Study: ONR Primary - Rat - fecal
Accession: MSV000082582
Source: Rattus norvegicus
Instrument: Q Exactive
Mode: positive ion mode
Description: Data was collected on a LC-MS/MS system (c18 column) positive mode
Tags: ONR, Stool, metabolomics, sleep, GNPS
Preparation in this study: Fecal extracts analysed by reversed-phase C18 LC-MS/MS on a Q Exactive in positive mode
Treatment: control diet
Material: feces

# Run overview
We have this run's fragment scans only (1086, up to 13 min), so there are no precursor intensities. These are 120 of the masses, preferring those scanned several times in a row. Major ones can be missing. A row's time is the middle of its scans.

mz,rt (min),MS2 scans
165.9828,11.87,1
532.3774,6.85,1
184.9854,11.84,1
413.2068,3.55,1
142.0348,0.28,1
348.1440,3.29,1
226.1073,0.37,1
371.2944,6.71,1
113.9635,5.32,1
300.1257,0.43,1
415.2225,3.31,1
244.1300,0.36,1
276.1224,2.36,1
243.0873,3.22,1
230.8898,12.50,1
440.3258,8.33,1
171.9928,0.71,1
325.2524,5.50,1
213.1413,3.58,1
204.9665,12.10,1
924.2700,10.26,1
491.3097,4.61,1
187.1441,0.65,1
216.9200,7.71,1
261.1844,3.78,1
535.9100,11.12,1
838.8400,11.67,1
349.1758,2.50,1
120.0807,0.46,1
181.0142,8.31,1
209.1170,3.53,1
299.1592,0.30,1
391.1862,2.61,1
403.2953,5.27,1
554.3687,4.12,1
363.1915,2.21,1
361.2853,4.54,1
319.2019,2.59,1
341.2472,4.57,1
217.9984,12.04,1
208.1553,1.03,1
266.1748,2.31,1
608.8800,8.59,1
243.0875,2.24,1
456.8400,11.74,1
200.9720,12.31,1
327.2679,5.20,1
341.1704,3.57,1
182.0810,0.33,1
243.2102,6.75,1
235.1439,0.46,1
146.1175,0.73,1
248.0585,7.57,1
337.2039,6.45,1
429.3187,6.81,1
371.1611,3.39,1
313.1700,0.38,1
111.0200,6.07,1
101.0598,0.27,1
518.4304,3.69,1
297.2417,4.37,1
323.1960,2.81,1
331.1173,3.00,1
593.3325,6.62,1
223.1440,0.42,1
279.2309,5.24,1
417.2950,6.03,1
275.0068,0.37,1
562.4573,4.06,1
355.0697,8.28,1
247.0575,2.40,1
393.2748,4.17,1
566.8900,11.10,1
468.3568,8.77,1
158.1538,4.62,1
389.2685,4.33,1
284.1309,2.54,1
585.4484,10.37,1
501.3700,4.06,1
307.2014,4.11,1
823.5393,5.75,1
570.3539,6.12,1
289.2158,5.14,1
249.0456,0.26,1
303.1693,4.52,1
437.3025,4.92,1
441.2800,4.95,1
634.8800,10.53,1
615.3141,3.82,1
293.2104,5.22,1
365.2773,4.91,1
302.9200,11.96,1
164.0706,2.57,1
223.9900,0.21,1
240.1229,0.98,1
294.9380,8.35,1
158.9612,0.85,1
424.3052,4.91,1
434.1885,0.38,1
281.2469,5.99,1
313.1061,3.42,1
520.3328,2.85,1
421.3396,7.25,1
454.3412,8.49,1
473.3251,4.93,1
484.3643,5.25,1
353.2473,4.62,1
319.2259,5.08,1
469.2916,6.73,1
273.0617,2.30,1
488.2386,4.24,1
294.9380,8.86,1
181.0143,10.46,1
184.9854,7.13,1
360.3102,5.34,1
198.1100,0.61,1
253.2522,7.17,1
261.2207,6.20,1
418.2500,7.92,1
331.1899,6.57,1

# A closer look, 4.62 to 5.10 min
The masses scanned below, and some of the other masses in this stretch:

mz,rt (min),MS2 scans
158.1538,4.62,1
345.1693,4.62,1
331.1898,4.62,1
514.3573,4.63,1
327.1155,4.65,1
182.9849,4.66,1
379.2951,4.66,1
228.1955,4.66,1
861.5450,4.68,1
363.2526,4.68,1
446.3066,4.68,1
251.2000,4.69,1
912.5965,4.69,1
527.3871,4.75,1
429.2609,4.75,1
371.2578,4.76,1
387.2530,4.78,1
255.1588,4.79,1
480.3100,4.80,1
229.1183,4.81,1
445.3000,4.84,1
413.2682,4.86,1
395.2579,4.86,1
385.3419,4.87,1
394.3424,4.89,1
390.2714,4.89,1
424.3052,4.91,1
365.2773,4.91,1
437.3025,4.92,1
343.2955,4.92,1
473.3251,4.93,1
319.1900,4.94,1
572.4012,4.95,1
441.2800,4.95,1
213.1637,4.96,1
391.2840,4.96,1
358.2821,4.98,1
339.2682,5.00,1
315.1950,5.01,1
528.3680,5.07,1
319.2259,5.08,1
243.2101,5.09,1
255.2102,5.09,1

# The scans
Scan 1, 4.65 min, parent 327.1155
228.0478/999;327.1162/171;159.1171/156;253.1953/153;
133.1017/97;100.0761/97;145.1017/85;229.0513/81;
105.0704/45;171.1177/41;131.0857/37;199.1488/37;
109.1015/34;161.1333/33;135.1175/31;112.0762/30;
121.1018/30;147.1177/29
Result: Fragments with one fitting formula: 159.1171 C12H15+, 145.1017 C11H13+, 133.1017 C10H13+, 100.0761 C5H10NO+. Candidate ion formulas, none certain: C18H19N2O2S+, score 0.44; C12H20N2NaO7+, score 0.11. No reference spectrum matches.

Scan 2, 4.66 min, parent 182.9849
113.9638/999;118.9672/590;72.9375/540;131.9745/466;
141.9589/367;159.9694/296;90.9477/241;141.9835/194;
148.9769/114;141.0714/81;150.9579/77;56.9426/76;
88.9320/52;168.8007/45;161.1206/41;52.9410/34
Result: Likely inorganic or metal-containing ion.

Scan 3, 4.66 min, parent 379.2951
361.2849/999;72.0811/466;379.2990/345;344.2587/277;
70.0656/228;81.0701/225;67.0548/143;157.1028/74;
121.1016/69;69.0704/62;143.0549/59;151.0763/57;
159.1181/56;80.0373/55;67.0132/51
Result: Ion C22H39N2O3+, likely [M+H]+ of C22H38N2O3; structure open.
Peaks:
379.2990: precursor
361.2849: C22H37N2O2+
344.2587: C22H34NO2+
151.0763: C9H11O2+
121.1016: C9H13+
81.0701: C6H9+
72.0811: C4H10N+
70.0656: C4H8N+
69.0704: C5H9+
67.0548: C5H7+

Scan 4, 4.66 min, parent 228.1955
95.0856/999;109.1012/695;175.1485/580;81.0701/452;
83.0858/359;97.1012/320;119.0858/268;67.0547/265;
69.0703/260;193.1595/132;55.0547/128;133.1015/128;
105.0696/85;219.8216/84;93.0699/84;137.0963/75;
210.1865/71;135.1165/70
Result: The ion is C13H26NO2+.
Peaks:
193.1595: C13H21O+
175.1485: C13H19+
135.1165: C10H15+
133.1015: C10H13+
119.0858: C9H11+
109.1012: C8H13+
105.0696: C8H9+
97.1012: C7H13+
95.0856: C7H11+
93.0699: C7H9+
83.0858: C6H11+
81.0701: C6H9+
69.0703: C5H9+
67.0547: C5H7+
55.0547: C4H7+

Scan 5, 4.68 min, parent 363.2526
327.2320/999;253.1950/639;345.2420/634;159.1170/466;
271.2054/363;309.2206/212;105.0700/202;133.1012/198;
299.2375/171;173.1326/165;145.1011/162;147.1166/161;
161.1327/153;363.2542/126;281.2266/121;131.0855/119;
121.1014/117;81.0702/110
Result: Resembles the [M+H-H2O]+ spectrum of aphidicolin (CC1(CO)C(O)CCC2(C)C1CCC1CC3CC12CCC3(O)CO, m/z 321.2424); the precursor differs by +C2H2O. That gives C22H35O4+. The scaffold is a hypothesis.
Peaks:
363.2542: precursor
345.2420: C22H33O3+
327.2320: C22H31O2+
309.2206: C22H29O+
299.2375: C21H31O+
173.1326: C13H17+
161.1327: C12H17+
159.1170: C12H15+
147.1166: C11H15+
145.1011: C11H13+
133.1012: C10H13+
131.0855: C10H11+
121.1014: C9H13+
105.0700: C8H9+
81.0702: C6H9+

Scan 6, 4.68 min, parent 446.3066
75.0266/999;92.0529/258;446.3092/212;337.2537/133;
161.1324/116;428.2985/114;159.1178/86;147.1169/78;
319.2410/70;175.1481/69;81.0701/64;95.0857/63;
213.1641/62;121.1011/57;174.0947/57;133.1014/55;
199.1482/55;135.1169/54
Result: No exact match. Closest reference: Met-bMCA, CSCCC(NC(=O)CCC(C)C1CCC2C3C(O)C(O)C4CC(O)CCC4(C)C3CCC12C)C(=O)O ([M+H-2H2O]+ 504.3142), shifted by -58.0055 (-C2H2O2). That gives C27H44NO2S+. The formula is firmer than the structure.
Peaks:
446.3092: precursor
428.2985: C27H42NOS+
337.2537: C24H33O+
319.2410: C24H31+
213.1641: C16H21+
199.1482: C15H19+
175.1481: C13H19+
174.0947: C8H16NOS+
161.1324: C12H17+
159.1178: C12H15+
147.1169: C11H15+
135.1169: C10H15+
133.1014: C10H13+
121.1011: C9H13+
95.0857: C7H11+
92.0529: C3H10NS+
81.0701: C6H9+
75.0266: C3H7S+

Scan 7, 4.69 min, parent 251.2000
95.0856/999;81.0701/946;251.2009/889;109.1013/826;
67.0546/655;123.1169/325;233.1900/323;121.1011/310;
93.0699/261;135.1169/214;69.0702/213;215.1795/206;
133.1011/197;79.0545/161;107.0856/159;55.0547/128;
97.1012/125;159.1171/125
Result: The ion is C16H27O2+.
Peaks:
251.2009: precursor
233.1900: C16H25O+
215.1795: C16H23+
135.1169: C10H15+
133.1011: C10H13+
123.1169: C9H15+
121.1011: C9H13+
109.1013: C8H13+
107.0856: C8H11+
97.1012: C7H13+
95.0856: C7H11+
93.0699: C7H9+
81.0701: C6H9+
79.0545: C6H7+
69.0702: C5H9+
67.0546: C5H7+
55.0547: C4H7+

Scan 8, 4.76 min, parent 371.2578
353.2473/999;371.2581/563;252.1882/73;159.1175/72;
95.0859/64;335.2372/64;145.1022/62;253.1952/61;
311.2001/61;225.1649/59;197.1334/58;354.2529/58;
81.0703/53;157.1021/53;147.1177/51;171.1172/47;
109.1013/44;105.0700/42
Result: Ion C24H35O3+, likely [M+H-2H2O]+ of C24H38O5; structure open.
Peaks:
371.2581: precursor
353.2473: C24H33O2+
335.2372: C24H31O+
311.2001: C21H27O2+
253.1952: C19H25+
225.1649: C17H21+
197.1334: C15H17+
171.1172: C13H15+
159.1175: C12H15+
157.1021: C12H13+
147.1177: C11H15+
145.1022: C11H13+
109.1013: C8H13+
105.0700: C8H9+
95.0859: C7H11+
81.0703: C6H9+
Possible structures for C24H38O5 [M+H-2H2O]+ (probability):
CC(CCC(=O)O)C1CCC2C3=C(CC(O)C21C)C1(C)CCC(O)CC1CC3O (0.16)
something else (0.84)

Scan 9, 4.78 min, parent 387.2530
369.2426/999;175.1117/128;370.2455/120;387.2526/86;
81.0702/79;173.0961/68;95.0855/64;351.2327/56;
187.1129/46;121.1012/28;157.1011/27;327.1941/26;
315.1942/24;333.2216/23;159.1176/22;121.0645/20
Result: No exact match. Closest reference: 12-Ketolithocholic acid, CC(CCC(=O)O)C1CCC2C3CCC4CC(O)CCC4(C)C3CC(=O)C12C ([M+H-H2O]+ 373.2737), shifted by +13.9793 (+O -H2). That gives C24H35O4+. The formula is firmer than the structure.
Peaks:
387.2526: precursor
369.2426: C24H33O3+
351.2327: C24H31O2+
333.2216: C24H29O+
175.1117: C12H15O+
173.0961: C12H13O+
159.1176: C12H15+
121.1012: C9H13+
121.0645: C8H9O+
95.0855: C7H11+
81.0702: C6H9+

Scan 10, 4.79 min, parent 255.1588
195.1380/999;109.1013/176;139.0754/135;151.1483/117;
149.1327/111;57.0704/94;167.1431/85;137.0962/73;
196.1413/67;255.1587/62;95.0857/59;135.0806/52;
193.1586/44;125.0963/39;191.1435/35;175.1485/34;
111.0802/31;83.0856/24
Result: Ion C14H23O4+, likely [M+H]+ of C14H22O4; structure open.
Peaks:
255.1587: precursor
195.1380: C12H19O2+
193.1586: C13H21O+
167.1431: C11H19O+
151.1483: C11H19+
149.1327: C11H17+
139.0754: C8H11O2+
137.0962: C9H13O+
135.0806: C9H11O+
109.1013: C8H13+
95.0857: C7H11+
57.0704: C4H9+

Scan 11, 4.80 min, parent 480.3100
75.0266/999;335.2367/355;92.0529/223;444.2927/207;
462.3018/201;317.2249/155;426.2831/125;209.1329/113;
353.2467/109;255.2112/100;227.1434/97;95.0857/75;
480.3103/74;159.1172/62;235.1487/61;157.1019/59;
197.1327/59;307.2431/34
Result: Ion C27H46NO4S+, likely [M+H]+ of C27H45NO4S; structure open. Likely class: Steroids and steroid derivatives.
Peaks:
480.3103: precursor
462.3018: C27H44NO3S+
444.2927: C27H42NO2S+
426.2831: C27H40NOS+
353.2467: C24H33O2+
335.2367: C24H31O+
317.2249: C24H29+
255.2112: C19H27+
235.1487: C18H19+
227.1434: C16H19O+
209.1329: C16H17+
197.1327: C15H17+
159.1172: C12H15+
157.1019: C12H13+
95.0857: C7H11+
92.0529: C3H10NS+
75.0266: C3H7S+
Possible structures for C27H45NO4S [M+H]+ (probability):
CSCCNC(=O)CCC(C)C1CCC2C3C(O)CC4CC(O)CCC4(C)C3CC(=O)C12C (in silico) (0.14)
something else (0.86)

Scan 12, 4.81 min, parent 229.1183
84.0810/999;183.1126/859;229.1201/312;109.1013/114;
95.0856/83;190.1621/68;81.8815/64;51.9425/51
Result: Best ion formula, uncertain: C10H17N2O4+. Likely class: Carboxylic acids and derivatives.
Peaks:
229.1201: precursor
183.1126: C9H15N2O2+
109.1013: C8H13+
95.0856: C7H11+
84.0810: C5H10N+
Possible structures for C10H16N2O4 [M+H]+ (probability):
2-amino-6-{[(prop-2-yn-1-yloxy)carbonyl]amino}hexanoic acid, C#CCOC(=O)NCCCCC(N)C(=O)O (0.11)
something else (0.89)

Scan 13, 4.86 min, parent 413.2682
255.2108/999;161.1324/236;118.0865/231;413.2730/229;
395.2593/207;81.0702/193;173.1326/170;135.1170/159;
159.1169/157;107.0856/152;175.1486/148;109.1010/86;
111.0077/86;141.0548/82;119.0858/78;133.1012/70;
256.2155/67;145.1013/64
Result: The ion is C26H37O4+. Likely class: Steroids and steroid derivatives.
Peaks:
413.2730: precursor
395.2593: C26H35O3+
255.2108: C19H27+
175.1486: C13H19+
173.1326: C13H17+
161.1324: C12H17+
159.1169: C12H15+
145.1013: C11H13+
141.0548: C7H9O3+
135.1170: C10H15+
133.1012: C10H13+
119.0858: C9H11+
111.0077: C5H3O3+
109.1010: C8H13+
107.0856: C8H11+
81.0702: C6H9+

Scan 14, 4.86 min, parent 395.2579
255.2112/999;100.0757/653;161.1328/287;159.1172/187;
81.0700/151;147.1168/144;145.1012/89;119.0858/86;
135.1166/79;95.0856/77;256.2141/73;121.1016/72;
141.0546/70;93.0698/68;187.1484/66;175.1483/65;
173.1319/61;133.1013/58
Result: The ion is C26H35O3+. Another ion of the same compound would help confirm this.
Peaks:
255.2112: C19H27+
187.1484: C14H19+
175.1483: C13H19+
173.1319: C13H17+
161.1328: C12H17+
159.1172: C12H15+
147.1168: C11H15+
145.1012: C11H13+
141.0546: C7H9O3+
135.1166: C10H15+
133.1013: C10H13+
121.1016: C9H13+
119.0858: C9H11+
95.0856: C7H11+
93.0698: C7H9+
81.0700: C6H9+

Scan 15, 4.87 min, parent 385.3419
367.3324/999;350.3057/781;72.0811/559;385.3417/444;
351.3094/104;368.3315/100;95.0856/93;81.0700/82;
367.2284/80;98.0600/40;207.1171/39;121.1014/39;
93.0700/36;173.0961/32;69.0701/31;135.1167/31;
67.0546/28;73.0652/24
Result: Ion C22H45N2O3+, likely [M+H]+ of C22H44N2O3; structure open.
Peaks:
385.3417: precursor
367.3324: C22H43N2O2+
350.3057: C22H40NO2+
95.0856: C7H11+
81.0700: C6H9+
72.0811: C4H10N+

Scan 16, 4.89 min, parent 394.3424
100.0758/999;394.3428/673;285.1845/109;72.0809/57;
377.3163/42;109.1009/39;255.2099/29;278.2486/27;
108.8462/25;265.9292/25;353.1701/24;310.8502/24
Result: Ion C23H44N3O2+, likely [M+H]+ of C23H43N3O2; structure open.
Peaks:
394.3428: precursor
377.3163: C23H41N2O2+
100.0758: C5H10NO+
72.0809: C4H10N+
Possible structures for C23H43N3O2 [M+H]+ (probability):
CCCCCC=CCC=CCCCC(=O)NCCCCNCCCNC(C)=O (in silico) (0.15)
something else (0.85)

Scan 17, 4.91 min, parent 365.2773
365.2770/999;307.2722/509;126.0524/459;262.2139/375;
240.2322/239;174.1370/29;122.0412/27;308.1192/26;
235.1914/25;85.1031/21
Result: Lauramidopropyl betaine, CCCCCCCCCCCC(=O)NCCC[N+](C)(C)CC(=O)[O-] or a close isomer (C19H38N2O3, [M+Na]+). Likely class: Carboxylic acids and derivatives.
Peaks:
365.2770: precursor
307.2722: C17H36N2NaO+
262.2139: C15H29NNaO+
240.2322: C15H30NO+
126.0524: C4H9NNaO2+

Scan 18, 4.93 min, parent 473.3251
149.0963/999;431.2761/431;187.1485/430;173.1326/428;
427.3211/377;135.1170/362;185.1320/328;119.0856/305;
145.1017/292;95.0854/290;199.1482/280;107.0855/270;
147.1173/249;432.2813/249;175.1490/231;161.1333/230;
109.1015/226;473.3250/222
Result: Ion C29H45O5+, likely [M+H]+ of C29H44O5; structure open.
Peaks:
473.3250: precursor
427.3211: C28H43O3+
199.1482: C15H19+
187.1485: C14H19+
185.1320: C14H17+
175.1490: C13H19+
173.1326: C13H17+
161.1333: C12H17+
149.0963: C10H13O+
147.1173: C11H15+
145.1017: C11H13+
135.1170: C10H15+
119.0856: C9H11+
109.1015: C8H13+
107.0855: C8H11+
95.0854: C7H11+

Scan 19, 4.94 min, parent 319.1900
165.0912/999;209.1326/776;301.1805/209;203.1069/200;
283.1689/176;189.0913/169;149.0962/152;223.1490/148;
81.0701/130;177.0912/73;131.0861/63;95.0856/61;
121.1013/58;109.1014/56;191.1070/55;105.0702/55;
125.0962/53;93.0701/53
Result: The ion is C19H27O4+.
Peaks:
301.1805: C19H25O3+
283.1689: C19H23O2+
223.1490: C17H19+
209.1326: C16H17+
203.1069: C13H15O2+
191.1070: C12H15O2+
189.0913: C12H13O2+
177.0912: C11H13O2+
165.0912: C10H13O2+
149.0962: C10H13O+
131.0861: C10H11+
125.0962: C8H13O+
121.1013: C9H13+
109.1014: C8H13+
105.0702: C8H9+
95.0856: C7H11+
93.0701: C7H9+
81.0701: C6H9+

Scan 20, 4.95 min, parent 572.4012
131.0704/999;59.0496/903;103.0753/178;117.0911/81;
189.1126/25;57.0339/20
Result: Ion C27H58NO11+, likely [M+NH4]+ of C27H54O11; structure open.
Peaks:
131.0704: C6H11O3+
117.0911: C6H13O2+
103.0753: C5H11O2+
59.0496: C3H7O+
Possible structures for C27H54O11 [M+NH4]+ (probability):
CC(O)COC(C)COC(C)COC(C)COC(C)COC(C)COC(C)COC(C)COC(C)C(=O)O (in silico) (0.10)
CC(O)COC(C)COC(C)COC(C)C(=O)OC(C)COC(C)COC(C)COC(C)COC(C)CO (0.08)
CC(O)COC(C)COC(C)COC(C)COC(C)COC(C)COC(C)COC(C)COCCC(=O)O (0.07)
something else (0.75)

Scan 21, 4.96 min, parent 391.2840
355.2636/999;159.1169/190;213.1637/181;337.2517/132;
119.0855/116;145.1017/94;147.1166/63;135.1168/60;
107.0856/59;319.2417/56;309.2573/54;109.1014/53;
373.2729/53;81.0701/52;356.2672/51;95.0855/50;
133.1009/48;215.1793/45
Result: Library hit: cholic acid; C24H40O5; [M+H-H2O]+; CC(CCC(=O)O)C1CCC2C3C(O)CC4CC(O)CCC4(C)C3CC(O)C12C.
Peaks:
373.2729: C24H37O3+
355.2636: C24H35O2+
337.2517: C24H33O+
319.2417: C24H31+
309.2573: C23H33+
215.1793: C16H23+
213.1637: C16H21+
159.1169: C12H15+
147.1166: C11H15+
145.1017: C11H13+
135.1168: C10H15+
133.1009: C10H13+
119.0855: C9H11+
109.1014: C8H13+
107.0856: C8H11+
95.0855: C7H11+
81.0701: C6H9+

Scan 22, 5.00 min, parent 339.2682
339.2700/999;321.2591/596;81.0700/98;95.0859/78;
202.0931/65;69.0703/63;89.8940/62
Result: Best ion formula, uncertain: C24H35O+.
Peaks:
339.2700: precursor
321.2591: C24H33+
95.0859: C7H11+
81.0700: C6H9+
69.0703: C5H9+

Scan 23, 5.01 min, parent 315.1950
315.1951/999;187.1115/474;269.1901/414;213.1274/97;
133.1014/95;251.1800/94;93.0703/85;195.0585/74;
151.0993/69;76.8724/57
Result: The ion is C20H27O3+.
Peaks:
315.1951: precursor
269.1901: C19H25O+
251.1800: C19H23+
213.1274: C15H17O+
187.1115: C13H15O+
133.1014: C10H13+
93.0703: C7H9+

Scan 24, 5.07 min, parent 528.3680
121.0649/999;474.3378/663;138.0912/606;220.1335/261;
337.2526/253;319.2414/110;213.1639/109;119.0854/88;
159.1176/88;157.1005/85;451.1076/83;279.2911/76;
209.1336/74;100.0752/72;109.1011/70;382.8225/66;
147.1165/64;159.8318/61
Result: Ion C32H50NO5+, likely [M+H]+ of C32H49NO5; structure open.
Peaks:
474.3378: C32H44NO2+
337.2526: C24H33O+
319.2414: C24H31+
220.1335: C13H18NO2+
213.1639: C16H21+
209.1336: C16H17+
159.1176: C12H15+
157.1005: C12H13+
147.1165: C11H15+
138.0912: C8H12NO+
121.0649: C8H9O+
119.0854: C9H11+
109.1011: C8H13+
100.0752: C5H10NO+
Possible structures for C32H49NO5 [M+H]+ (probability):
CC(CCC(=O)NCCc1ccc(O)cc1)C1CCC2C3C(O)C(O)C4CC(O)CCC4(C)C3CCC12C (in silico) (0.21)
something else (0.79)

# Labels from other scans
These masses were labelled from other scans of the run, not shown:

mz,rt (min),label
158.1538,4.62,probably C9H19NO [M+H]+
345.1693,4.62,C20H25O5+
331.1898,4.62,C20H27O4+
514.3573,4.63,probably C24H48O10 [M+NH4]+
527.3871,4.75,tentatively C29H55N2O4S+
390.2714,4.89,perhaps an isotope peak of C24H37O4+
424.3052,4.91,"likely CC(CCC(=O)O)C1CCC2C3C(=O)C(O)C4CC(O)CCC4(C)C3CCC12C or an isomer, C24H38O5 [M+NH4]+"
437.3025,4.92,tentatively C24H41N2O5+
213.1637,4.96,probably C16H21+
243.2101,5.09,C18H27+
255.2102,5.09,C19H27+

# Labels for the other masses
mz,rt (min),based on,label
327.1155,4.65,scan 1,not assigned
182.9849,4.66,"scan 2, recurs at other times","probably an inorganic or metal-containing ion (perhaps background, or a peak's tail)"
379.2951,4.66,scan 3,probably C22H38N2O3 [M+H]+
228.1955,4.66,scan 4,C13H26NO2+
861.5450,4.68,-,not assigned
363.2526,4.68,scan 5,C22H35O4+
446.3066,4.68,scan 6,C27H44NO2S+
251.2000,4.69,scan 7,C16H27O2+
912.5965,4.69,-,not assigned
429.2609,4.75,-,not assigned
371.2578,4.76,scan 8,probably C24H38O5 [M+H-2H2O]+
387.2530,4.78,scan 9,C24H35O4+
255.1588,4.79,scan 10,probably C14H22O4 [M+H]+
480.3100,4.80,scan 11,probably C27H45NO4S [M+H]+
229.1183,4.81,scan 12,tentatively C10H17N2O4+
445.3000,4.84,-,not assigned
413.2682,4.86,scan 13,C26H37O4+
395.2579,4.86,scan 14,probably C26H35O3+
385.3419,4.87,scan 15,probably C22H44N2O3 [M+H]+
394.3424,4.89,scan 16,probably C23H43N3O2 [M+H]+
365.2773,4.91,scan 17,"Lauramidopropyl betaine or an isomer, C19H38N2O3 [M+Na]+, usually a lab contaminant"
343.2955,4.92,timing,"probably [M+H]+ of the molecule that gives 365.2773 (Lauramidopropyl betaine or an isomer), usually a lab contaminant"
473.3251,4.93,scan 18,probably C29H44O5 [M+H]+
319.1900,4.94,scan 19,C19H27O4+
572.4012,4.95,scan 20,probably C27H54O11 [M+NH4]+
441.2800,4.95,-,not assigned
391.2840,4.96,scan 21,"putatively cholic acid, C24H40O5 [M+H-H2O]+"
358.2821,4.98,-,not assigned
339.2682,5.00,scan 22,tentatively C24H35O+
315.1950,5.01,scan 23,C20H27O3+
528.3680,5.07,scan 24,probably C32H49NO5 [M+H]+
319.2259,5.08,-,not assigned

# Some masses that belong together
- At 4.91 min, 2 masses probably come from one molecule, Lauramidopropyl betaine or an isomer (C19H38N2O3), usually a lab contaminant: 365.2773 [M+Na]+ and 343.2955 [M+H]+.